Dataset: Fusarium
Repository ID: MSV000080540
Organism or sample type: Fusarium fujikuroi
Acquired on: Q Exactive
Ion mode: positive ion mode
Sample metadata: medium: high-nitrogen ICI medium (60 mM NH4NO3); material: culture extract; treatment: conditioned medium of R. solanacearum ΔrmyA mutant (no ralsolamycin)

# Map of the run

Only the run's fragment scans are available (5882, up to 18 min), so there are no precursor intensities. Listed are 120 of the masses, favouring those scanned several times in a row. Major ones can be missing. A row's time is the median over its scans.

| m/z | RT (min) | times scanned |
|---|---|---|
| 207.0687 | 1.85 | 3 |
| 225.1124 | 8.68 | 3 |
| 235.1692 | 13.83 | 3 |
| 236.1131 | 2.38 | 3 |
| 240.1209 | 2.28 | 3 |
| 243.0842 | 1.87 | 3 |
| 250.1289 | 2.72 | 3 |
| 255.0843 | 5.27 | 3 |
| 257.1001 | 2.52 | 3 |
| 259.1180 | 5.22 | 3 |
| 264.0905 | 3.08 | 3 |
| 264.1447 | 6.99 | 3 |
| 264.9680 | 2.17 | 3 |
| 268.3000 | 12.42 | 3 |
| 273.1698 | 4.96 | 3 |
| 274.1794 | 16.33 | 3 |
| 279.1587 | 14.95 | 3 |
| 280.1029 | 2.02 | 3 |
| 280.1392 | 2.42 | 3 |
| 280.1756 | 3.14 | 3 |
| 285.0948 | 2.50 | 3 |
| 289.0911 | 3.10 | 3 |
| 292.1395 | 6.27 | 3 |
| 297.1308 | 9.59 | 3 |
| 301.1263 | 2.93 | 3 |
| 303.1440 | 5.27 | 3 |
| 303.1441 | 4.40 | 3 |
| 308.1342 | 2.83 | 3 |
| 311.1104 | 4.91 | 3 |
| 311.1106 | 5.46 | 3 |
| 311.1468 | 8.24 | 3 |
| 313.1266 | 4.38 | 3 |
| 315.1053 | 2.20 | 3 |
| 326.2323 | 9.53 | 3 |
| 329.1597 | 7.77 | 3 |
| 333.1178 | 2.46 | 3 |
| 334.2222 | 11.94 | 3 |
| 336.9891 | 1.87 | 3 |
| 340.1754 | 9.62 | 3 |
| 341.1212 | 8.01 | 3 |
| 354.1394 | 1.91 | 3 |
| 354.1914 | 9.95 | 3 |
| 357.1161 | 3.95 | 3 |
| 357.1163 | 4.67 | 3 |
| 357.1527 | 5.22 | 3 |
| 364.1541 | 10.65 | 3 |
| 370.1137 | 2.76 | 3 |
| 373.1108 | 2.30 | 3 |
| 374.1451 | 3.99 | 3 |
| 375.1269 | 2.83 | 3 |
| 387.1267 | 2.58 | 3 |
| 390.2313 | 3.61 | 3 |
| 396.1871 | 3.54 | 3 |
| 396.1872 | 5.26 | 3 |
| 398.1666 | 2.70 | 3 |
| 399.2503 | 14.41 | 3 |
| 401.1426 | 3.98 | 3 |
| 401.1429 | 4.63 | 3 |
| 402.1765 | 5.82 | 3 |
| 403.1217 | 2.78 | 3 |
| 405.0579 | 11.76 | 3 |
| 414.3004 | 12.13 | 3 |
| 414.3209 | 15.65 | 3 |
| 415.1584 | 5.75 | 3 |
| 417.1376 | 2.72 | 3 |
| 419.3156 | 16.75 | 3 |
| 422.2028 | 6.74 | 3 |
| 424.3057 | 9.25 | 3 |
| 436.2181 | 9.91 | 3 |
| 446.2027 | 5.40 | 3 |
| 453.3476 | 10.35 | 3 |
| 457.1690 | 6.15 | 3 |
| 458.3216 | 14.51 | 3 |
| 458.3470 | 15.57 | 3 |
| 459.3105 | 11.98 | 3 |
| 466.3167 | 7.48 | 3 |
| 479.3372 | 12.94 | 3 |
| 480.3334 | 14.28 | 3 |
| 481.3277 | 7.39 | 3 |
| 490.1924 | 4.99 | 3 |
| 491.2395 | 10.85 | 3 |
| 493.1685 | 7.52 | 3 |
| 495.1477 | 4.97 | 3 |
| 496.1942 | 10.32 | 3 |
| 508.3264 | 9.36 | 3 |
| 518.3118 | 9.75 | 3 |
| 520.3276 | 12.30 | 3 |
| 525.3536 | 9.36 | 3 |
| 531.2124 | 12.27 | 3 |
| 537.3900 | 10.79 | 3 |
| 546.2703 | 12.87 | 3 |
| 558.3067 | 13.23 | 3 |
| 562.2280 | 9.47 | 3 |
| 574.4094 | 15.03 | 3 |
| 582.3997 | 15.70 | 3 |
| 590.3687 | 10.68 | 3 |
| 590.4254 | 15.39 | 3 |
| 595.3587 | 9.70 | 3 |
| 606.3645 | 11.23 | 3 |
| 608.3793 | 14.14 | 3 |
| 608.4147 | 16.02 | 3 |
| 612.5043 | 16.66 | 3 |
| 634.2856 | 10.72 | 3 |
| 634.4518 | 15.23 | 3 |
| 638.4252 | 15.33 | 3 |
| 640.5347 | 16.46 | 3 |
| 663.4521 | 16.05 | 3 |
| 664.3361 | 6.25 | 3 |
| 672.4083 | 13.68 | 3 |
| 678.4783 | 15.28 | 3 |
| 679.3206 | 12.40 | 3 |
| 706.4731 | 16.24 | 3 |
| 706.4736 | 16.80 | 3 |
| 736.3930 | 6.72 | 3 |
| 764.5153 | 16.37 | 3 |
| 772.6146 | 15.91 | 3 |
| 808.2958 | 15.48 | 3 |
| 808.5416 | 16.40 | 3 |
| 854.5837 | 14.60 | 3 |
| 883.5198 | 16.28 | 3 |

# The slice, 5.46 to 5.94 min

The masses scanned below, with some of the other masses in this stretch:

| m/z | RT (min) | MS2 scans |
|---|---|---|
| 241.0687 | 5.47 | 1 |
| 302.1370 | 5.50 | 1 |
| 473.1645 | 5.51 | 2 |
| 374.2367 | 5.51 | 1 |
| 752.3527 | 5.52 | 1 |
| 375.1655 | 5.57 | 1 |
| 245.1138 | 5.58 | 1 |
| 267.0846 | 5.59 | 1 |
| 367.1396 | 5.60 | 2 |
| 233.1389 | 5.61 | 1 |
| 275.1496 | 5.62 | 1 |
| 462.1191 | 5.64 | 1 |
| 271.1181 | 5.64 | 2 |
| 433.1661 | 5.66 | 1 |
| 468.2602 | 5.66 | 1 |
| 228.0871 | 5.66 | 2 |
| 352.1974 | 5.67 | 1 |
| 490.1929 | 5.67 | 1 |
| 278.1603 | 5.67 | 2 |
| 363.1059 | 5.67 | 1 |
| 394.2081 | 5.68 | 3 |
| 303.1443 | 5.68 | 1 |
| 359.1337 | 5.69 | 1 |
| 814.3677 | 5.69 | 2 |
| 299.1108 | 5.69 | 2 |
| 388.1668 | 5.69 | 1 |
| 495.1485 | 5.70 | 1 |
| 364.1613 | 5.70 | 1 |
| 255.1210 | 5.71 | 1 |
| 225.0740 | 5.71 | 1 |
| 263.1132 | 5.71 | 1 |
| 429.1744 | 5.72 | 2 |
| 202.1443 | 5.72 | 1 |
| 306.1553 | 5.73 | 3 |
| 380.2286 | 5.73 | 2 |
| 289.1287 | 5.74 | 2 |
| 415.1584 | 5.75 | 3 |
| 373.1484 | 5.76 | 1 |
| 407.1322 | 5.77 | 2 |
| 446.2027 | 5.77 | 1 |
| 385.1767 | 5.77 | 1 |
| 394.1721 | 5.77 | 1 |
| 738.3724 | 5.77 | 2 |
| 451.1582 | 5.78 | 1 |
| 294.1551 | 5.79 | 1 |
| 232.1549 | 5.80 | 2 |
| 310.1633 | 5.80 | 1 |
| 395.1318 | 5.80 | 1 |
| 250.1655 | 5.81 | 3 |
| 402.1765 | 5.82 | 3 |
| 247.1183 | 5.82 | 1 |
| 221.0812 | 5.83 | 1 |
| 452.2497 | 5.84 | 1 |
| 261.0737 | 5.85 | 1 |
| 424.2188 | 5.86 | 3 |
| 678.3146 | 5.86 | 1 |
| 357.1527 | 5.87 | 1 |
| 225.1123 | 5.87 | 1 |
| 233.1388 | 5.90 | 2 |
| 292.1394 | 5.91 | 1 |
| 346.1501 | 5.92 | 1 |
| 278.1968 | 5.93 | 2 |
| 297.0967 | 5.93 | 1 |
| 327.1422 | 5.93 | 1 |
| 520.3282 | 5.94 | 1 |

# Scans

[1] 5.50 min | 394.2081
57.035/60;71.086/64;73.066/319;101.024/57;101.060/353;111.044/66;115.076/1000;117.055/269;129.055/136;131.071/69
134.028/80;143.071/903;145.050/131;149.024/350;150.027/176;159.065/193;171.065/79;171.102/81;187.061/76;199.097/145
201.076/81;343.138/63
Tentative composition C17H32NO9+. (p = 0.64).
Fragment ions: 201.076 C9H13O5+; 199.097 C10H15O4+; 187.061 C8H11O5+; 171.102 C9H15O3+; 171.065 C8H11O4+; 159.065 C7H11O4+; 149.024 C8H5O3+; 145.050 C6H9O4+; 131.071 C6H11O3+; 129.055 C6H9O3+; 117.055 C5H9O3+; 115.076 C6H11O2+; 111.044 C6H7O2+; 101.060 C5H9O2+; 101.024 C4H5O3+; 73.066 C4H9O+; 71.086 C5H11+; 57.035 C3H5O+

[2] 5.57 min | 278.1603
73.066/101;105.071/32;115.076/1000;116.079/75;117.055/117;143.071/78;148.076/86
Formula candidates: C12H24NO6+, score 0.71. Assuming C12H24NO6+: fragments: 117.055 C5H9O3+, 115.076 C6H11O2+, 73.066 C4H9O+.

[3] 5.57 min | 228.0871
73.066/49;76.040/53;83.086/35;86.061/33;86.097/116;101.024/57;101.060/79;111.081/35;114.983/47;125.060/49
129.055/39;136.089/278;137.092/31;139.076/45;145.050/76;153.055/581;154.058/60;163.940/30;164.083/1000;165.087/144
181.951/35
Tentative composition C10H14NO5+. Another ion of the same compound would help confirm this.

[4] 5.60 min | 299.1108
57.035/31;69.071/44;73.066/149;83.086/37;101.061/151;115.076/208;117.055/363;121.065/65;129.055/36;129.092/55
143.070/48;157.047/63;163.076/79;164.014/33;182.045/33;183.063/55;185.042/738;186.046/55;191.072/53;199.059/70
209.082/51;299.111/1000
Tentative composition C12H20NaO7+. (p = 0.53).
Fragment ions: 299.111 precursor; 209.082 C11H13O4+; 199.059 C7H12NaO5+; 191.072 C11H11O3+; 185.042 C6H10NaO5+; 183.063 C7H12NaO4+; 163.076 C10H11O2+; 157.047 C5H10NaO4+; 129.092 C7H13O2+; 129.055 C6H9O3+; 121.065 C8H9O+; 117.055 C5H9O3+; 115.076 C6H11O2+; 101.061 C5H9O2+; 83.086 C6H11+; 73.066 C4H9O+; 69.071 C5H9+; 57.035 C3H5O+

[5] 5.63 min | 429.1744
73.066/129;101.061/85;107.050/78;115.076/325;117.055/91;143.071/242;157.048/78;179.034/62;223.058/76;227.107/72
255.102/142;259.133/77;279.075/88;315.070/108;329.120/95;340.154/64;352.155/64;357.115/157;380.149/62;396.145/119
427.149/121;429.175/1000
Fragments with one fitting formula: 117.055 C5H9O3+, 107.050 C7H7O+, 101.061 C5H9O2+, 73.066 C4H9O+.

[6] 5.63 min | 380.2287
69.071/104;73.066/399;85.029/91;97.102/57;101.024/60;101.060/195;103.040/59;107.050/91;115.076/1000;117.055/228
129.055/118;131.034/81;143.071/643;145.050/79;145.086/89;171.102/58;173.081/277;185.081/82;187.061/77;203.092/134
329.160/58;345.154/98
Formula candidates: C17H34NO8+, score 0.71. Top candidate: [M+NH4]+ of C17H30O8. Assuming C17H34NO8+: fragment formulas: 203.092 C9H15O5+, 187.061 C8H11O5+, 185.081 C9H13O4+, 173.081 C8H13O4+, 171.102 C9H15O3+, 145.086 C7H13O3+, 145.050 C6H9O4+, 131.034 C5H7O4+, 129.055 C6H9O3+, 117.055 C5H9O3+, 115.076 C6H11O2+, 107.050 C7H7O+, 103.040 C4H7O3+, 101.060 C5H9O2+, 101.024 C4H5O3+, 97.102 C7H13+, 85.029 C4H5O2+, 73.066 C4H9O+, 69.071 C5H9+.

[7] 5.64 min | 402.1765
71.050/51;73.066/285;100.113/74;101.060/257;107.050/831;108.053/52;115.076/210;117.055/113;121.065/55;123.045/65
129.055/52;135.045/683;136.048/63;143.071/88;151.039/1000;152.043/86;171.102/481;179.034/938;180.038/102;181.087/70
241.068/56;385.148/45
Fragments with one fitting formula: 123.045 C7H7O2+, 117.055 C5H9O3+, 101.060 C5H9O2+, 100.113 C6H14N+, 73.066 C4H9O+, 71.050 C4H7O+.

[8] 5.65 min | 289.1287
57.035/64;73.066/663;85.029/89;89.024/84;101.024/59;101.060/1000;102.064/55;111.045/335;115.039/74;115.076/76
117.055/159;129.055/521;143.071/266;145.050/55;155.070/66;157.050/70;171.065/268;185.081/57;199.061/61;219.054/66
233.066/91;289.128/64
Formula only (level 4): C13H20O7, [M+H]+.
Fragment ions: 289.128 precursor; 233.066 C9H13O7+ loss of C4H8; 199.061 C9H11O5+ loss of C4H10O2; 185.081 C9H13O4+; 171.065 C8H11O4+; 157.050 C7H9O4+; 155.070 C8H11O3+; 145.050 C6H9O4+; 129.055 C6H9O3+; 117.055 C5H9O3+; 115.076 C6H11O2+; 115.039 C5H7O3+; 111.045 C6H7O2+; 101.060 C5H9O2+; 101.024 C4H5O3+; 89.024 C3H5O3+; 85.029 C4H5O2+; 73.066 C4H9O+; 57.035 C3H5O+

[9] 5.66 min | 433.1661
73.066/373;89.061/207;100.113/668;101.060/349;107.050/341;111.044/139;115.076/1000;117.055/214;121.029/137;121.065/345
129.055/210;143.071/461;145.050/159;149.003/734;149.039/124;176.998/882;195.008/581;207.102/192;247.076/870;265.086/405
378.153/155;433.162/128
Fragments with one fitting formula: 117.055 C5H9O3+, 100.113 C6H14N+, 89.061 C4H9O2+, 73.066 C4H9O+. Often a marker: 89.061 (polyethylene glycol unit); isomers are possible.

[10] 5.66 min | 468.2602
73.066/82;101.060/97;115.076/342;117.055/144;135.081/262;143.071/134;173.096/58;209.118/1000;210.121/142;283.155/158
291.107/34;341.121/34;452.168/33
Tentatively CC(C)(c1ccc(OCC(O)CO)cc1)c1ccc(OCC(O)COCC(O)CO)cc1 (C24H34O8, [M+NH4]+). (p = 0.68). Class: Benzene and substituted derivatives. This scan alone may not settle the call.
Fragment ions: 283.155 C15H23O5+; 209.118 C12H17O3+; 173.096 C12H13O+; 135.081 C9H11O+; 117.055 C5H9O3+; 115.076 C6H11O2+; 101.060 C5H9O2+; 73.066 C4H9O+
Chance of each structure for C24H34O8 [M+NH4]+: CC(C)(c1ccc(OCC(O)CO)cc1)c1ccc(OCC(O)COCC(O)CO)cc1, p=68%; not listed, p=32%

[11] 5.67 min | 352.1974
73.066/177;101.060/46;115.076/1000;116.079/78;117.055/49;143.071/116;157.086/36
Formula candidates: C15H30NO8+, score 0.69. Top candidate: [M+NH4]+ of C15H26O8. Assuming C15H30NO8+: peaks explained: 117.055 C5H9O3+, 115.076 C6H11O2+, 101.060 C5H9O2+, 73.066 C4H9O+.

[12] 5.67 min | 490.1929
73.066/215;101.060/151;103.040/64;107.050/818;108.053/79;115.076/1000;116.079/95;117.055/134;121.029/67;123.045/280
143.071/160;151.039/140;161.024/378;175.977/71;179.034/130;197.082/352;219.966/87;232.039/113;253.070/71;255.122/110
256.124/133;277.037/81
Fragments with one fitting formula: 117.055 C5H9O3+, 103.040 C4H7O3+, 101.060 C5H9O2+, 73.066 C4H9O+.

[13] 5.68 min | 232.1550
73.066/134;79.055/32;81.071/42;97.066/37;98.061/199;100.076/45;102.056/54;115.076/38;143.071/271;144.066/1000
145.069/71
Ion formula C11H22NO4+; adduct and structure open. (p = 0.91).
Fragment ions: 144.066 C6H10NO3+ loss of C5H12O; 102.056 C4H8NO2+; 100.076 C5H10NO+; 98.061 C5H8NO+; 81.071 C6H9+; 73.066 C4H9O+

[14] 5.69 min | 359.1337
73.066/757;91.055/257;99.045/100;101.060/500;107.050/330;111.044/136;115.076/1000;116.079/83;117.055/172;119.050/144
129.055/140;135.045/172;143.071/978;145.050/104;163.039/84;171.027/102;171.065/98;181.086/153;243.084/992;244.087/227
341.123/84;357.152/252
C16H23O9+; most likely C16H22O9 as [M+H]+. No structure assigned. (p = 0.72).
Fragment ions: 341.123 C16H21O8+ loss of H2O; 181.086 C10H13O3+; 171.065 C8H11O4+; 163.039 C9H7O3+; 145.050 C6H9O4+; 135.045 C8H7O2+; 129.055 C6H9O3+; 119.050 C8H7O+; 117.055 C5H9O3+; 115.076 C6H11O2+; 111.044 C6H7O2+; 107.050 C7H7O+; 101.060 C5H9O2+; 99.045 C5H7O2+; 91.055 C7H7+; 73.066 C4H9O+

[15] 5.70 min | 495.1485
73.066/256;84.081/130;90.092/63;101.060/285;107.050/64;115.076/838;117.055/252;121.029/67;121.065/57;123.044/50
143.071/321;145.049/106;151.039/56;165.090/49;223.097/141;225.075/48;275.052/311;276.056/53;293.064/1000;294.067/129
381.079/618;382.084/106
Fragments with one fitting formula: 117.055 C5H9O3+, 101.060 C5H9O2+, 90.092 C4H12NO+, 84.081 C5H10N+, 73.066 C4H9O+.

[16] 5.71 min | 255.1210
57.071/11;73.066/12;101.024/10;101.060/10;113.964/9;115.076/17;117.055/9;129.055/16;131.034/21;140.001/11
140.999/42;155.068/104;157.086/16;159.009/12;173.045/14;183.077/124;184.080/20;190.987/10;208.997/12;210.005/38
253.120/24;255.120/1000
Tentative composition C11H20NaO5+. Another ion of the same compound would help confirm this.

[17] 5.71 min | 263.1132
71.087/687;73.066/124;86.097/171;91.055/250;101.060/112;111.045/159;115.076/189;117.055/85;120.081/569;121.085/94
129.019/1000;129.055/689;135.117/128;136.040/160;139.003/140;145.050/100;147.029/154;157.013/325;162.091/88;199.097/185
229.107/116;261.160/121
Neutral losses: CH2O2 + H2O to 199.097, C6H10O5 to 101.060. Fragments with one fitting formula: 120.081 C8H10N+, 117.055 C5H9O3+, 101.060 C5H9O2+, 86.097 C5H12N+, 73.066 C4H9O+, 71.087 C5H11+. Often a marker: 120.081 (phenylalanine immonium), 86.097 (leucine or isoleucine immonium); isomers are possible.

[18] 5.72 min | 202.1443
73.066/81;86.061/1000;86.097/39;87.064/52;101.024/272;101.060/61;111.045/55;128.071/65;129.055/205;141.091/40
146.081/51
C10H20NO3+; most likely C10H19NO3 as [M+H]+. No structure assigned. (p = 0.90).
Fragment ions: 146.081 C6H12NO3+ loss of C4H8; 141.091 C8H13O2+ loss of C2H7NO; 129.055 C6H9O3+ loss of C4H11N; 128.071 C6H10NO2+ loss of C4H10O; 111.045 C6H7O2+; 101.060 C5H9O2+; 101.024 C4H5O3+; 86.061 C4H8NO+; 73.066 C4H9O+

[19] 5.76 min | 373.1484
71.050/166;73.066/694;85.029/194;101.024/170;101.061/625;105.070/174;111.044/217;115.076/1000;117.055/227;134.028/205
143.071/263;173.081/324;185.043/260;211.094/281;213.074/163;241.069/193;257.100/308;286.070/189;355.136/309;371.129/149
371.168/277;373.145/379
Fragments with one fitting formula: 117.055 C5H9O3+, 105.070 C8H9+, 101.061 C5H9O2+, 101.024 C4H5O3+, 85.029 C4H5O2+, 73.066 C4H9O+, 71.050 C4H7O+.

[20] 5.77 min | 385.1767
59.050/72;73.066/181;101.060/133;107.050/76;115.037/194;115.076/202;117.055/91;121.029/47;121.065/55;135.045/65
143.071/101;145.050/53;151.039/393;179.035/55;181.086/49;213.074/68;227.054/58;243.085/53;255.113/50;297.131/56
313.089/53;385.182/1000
Fragments with one fitting formula: 117.055 C5H9O3+, 101.060 C5H9O2+, 73.066 C4H9O+, 59.050 C3H7O+.

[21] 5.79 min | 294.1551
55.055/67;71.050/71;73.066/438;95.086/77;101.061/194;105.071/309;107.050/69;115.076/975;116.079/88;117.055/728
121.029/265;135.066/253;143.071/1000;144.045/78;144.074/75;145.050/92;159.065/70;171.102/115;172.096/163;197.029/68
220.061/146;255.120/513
C12H24NO7+; most likely C12H20O7 as [M+NH4]+. No structure assigned. (p = 0.88).
Fragment ions: 172.096 C8H14NO3+; 171.102 C9H15O3+; 159.065 C7H11O4+; 145.050 C6H9O4+; 135.066 C5H11O4+; 121.029 C7H5O2+; 117.055 C5H9O3+; 115.076 C6H11O2+; 107.050 C7H7O+; 105.071 C8H9+; 101.061 C5H9O2+; 95.086 C7H11+; 73.066 C4H9O+; 71.050 C4H7O+; 55.055 C4H7+

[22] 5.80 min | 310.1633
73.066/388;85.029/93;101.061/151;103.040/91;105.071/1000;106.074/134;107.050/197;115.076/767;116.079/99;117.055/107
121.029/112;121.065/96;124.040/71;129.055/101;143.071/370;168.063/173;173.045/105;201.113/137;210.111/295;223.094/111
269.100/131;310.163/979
Formula candidates: C16H24NO5+, score 0.10. Fragments with one fitting formula: 117.055 C5H9O3+, 105.071 C8H9+, 103.040 C4H7O3+, 101.061 C5H9O2+, 85.029 C4H5O2+, 73.066 C4H9O+.

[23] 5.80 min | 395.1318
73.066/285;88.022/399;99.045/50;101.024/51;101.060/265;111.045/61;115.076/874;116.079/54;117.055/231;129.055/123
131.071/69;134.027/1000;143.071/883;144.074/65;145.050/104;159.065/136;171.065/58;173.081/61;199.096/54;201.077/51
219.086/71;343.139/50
Fragments with one fitting formula: 117.055 C5H9O3+, 101.060 C5H9O2+, 101.024 C4H5O3+, 99.045 C5H7O2+, 73.066 C4H9O+.

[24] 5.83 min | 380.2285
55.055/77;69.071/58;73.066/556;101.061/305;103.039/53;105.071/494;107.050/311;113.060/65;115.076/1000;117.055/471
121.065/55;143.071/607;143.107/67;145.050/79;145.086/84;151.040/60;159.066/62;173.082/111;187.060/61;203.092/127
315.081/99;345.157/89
Formula candidates: C17H34NO8+, score 0.68. Assuming C17H34NO8+: assigned ions: 203.092 C9H15O5+, 187.060 C8H11O5+, 173.082 C8H13O4+, 159.066 C7H11O4+, 151.040 C8H7O3+, 145.086 C7H13O3+, 145.050 C6H9O4+, 143.107 C8H15O2+, 121.065 C8H9O+, 117.055 C5H9O3+, 115.076 C6H11O2+, 113.060 C6H9O2+, 107.050 C7H7O+, 105.071 C8H9+, 103.039 C4H7O3+, 101.061 C5H9O2+, 73.066 C4H9O+, 69.071 C5H9+, 55.055 C4H7+.

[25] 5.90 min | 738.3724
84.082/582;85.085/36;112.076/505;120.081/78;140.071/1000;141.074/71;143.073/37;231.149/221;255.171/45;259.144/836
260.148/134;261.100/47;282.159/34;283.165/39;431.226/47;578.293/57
Fragments with one fitting formula: 120.081 C8H10N+, 84.082 C5H10N+. Often a marker: 84.082 (lysine or pipecolate immonium); isomers are possible.

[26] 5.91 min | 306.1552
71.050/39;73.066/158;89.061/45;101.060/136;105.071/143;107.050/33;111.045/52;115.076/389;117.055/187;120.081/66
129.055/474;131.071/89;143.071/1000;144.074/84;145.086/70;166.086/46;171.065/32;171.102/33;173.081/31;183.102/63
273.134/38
Formula candidates: C13H24NO7+, score 0.75. Assuming C13H24NO7+: assigned ions: 183.102 C10H15O3+, 166.086 C9H12NO2+, 145.086 C7H13O3+, 131.071 C6H11O3+, 129.055 C6H9O3+, 117.055 C5H9O3+, 115.076 C6H11O2+, 111.045 C6H7O2+, 105.071 C8H9+, 101.060 C5H9O2+, 89.061 C4H9O2+, 73.066 C4H9O+.

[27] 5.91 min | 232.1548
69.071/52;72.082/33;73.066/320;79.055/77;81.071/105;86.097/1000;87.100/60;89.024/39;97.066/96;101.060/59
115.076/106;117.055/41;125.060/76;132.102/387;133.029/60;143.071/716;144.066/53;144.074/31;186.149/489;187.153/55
Ion formula C11H22NO4+; adduct and structure open. (p = 1.00).
Fragment ions: 186.149 C10H20NO2+ loss of CH2O2; 144.066 C6H10NO3+ loss of C5H12O; 132.102 C6H14NO2+; 125.060 C7H9O2+; 117.055 C5H9O3+; 115.076 C6H11O2+; 101.060 C5H9O2+; 97.066 C6H9O+; 86.097 C5H12N+; 81.071 C6H9+; 79.055 C6H7+; 73.066 C4H9O+; 69.071 C5H9+

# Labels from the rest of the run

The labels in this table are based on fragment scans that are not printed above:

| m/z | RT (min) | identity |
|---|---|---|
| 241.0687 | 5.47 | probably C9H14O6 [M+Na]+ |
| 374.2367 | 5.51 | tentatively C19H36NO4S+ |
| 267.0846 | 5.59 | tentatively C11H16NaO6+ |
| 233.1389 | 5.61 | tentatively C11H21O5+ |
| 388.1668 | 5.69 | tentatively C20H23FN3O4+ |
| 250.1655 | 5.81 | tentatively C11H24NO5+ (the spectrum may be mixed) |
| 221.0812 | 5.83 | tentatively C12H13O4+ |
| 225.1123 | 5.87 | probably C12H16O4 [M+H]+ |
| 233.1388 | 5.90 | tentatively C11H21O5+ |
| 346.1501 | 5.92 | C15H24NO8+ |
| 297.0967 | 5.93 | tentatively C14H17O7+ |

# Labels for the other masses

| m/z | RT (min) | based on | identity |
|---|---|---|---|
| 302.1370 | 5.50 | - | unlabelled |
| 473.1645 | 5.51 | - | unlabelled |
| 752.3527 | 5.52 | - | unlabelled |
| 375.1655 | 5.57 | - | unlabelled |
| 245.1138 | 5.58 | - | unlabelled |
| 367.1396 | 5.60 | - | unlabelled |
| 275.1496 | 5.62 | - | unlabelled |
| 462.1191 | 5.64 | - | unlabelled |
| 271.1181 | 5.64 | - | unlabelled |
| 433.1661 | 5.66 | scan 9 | unlabelled |
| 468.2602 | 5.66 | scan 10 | tentatively CC(C)(c1ccc(OCC(O)CO)cc1)c1ccc(OCC(O)COCC(O)CO)cc1, C24H34O8 [M+NH4]+, usually a lab contaminant |
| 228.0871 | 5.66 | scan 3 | tentatively C10H14NO5+ |
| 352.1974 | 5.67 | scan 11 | unlabelled |
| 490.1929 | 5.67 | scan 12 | unlabelled |
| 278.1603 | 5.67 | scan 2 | unlabelled |
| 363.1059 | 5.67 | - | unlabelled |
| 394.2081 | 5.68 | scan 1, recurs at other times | tentatively C17H32NO9+ (perhaps background, or a peak's tail) |
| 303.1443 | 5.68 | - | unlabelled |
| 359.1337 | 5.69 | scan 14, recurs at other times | probably C16H22O9 [M+H]+ (perhaps background, or a peak's tail) |
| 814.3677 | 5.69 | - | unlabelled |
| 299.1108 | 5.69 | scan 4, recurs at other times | tentatively C12H20NaO7+ (perhaps background, or a peak's tail) |
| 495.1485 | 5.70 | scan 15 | unlabelled |
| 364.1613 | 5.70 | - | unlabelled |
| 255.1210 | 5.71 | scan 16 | tentatively C11H20NaO5+ |
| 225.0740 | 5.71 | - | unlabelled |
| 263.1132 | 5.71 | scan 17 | unlabelled |
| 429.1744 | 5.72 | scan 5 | unlabelled |
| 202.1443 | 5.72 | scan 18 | probably C10H19NO3 [M+H]+ |
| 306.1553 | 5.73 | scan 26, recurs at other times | unlabelled (perhaps background, or a peak's tail) |
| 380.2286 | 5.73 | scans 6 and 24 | unlabelled |
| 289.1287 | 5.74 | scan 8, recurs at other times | probably C13H20O7 [M+H]+ (perhaps background, or a peak's tail) |
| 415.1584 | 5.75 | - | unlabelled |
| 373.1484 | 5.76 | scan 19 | unlabelled |
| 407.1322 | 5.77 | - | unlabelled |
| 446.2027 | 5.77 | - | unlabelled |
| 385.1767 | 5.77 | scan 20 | unlabelled |
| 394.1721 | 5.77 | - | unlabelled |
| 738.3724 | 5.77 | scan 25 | unlabelled |
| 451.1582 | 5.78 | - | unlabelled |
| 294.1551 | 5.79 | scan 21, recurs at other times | probably C12H20O7 [M+NH4]+ (perhaps background, or a peak's tail) |
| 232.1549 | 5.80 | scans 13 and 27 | C11H22NO4+ |
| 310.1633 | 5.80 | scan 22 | unlabelled |
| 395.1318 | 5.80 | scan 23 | unlabelled |
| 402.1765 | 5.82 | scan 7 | unlabelled |
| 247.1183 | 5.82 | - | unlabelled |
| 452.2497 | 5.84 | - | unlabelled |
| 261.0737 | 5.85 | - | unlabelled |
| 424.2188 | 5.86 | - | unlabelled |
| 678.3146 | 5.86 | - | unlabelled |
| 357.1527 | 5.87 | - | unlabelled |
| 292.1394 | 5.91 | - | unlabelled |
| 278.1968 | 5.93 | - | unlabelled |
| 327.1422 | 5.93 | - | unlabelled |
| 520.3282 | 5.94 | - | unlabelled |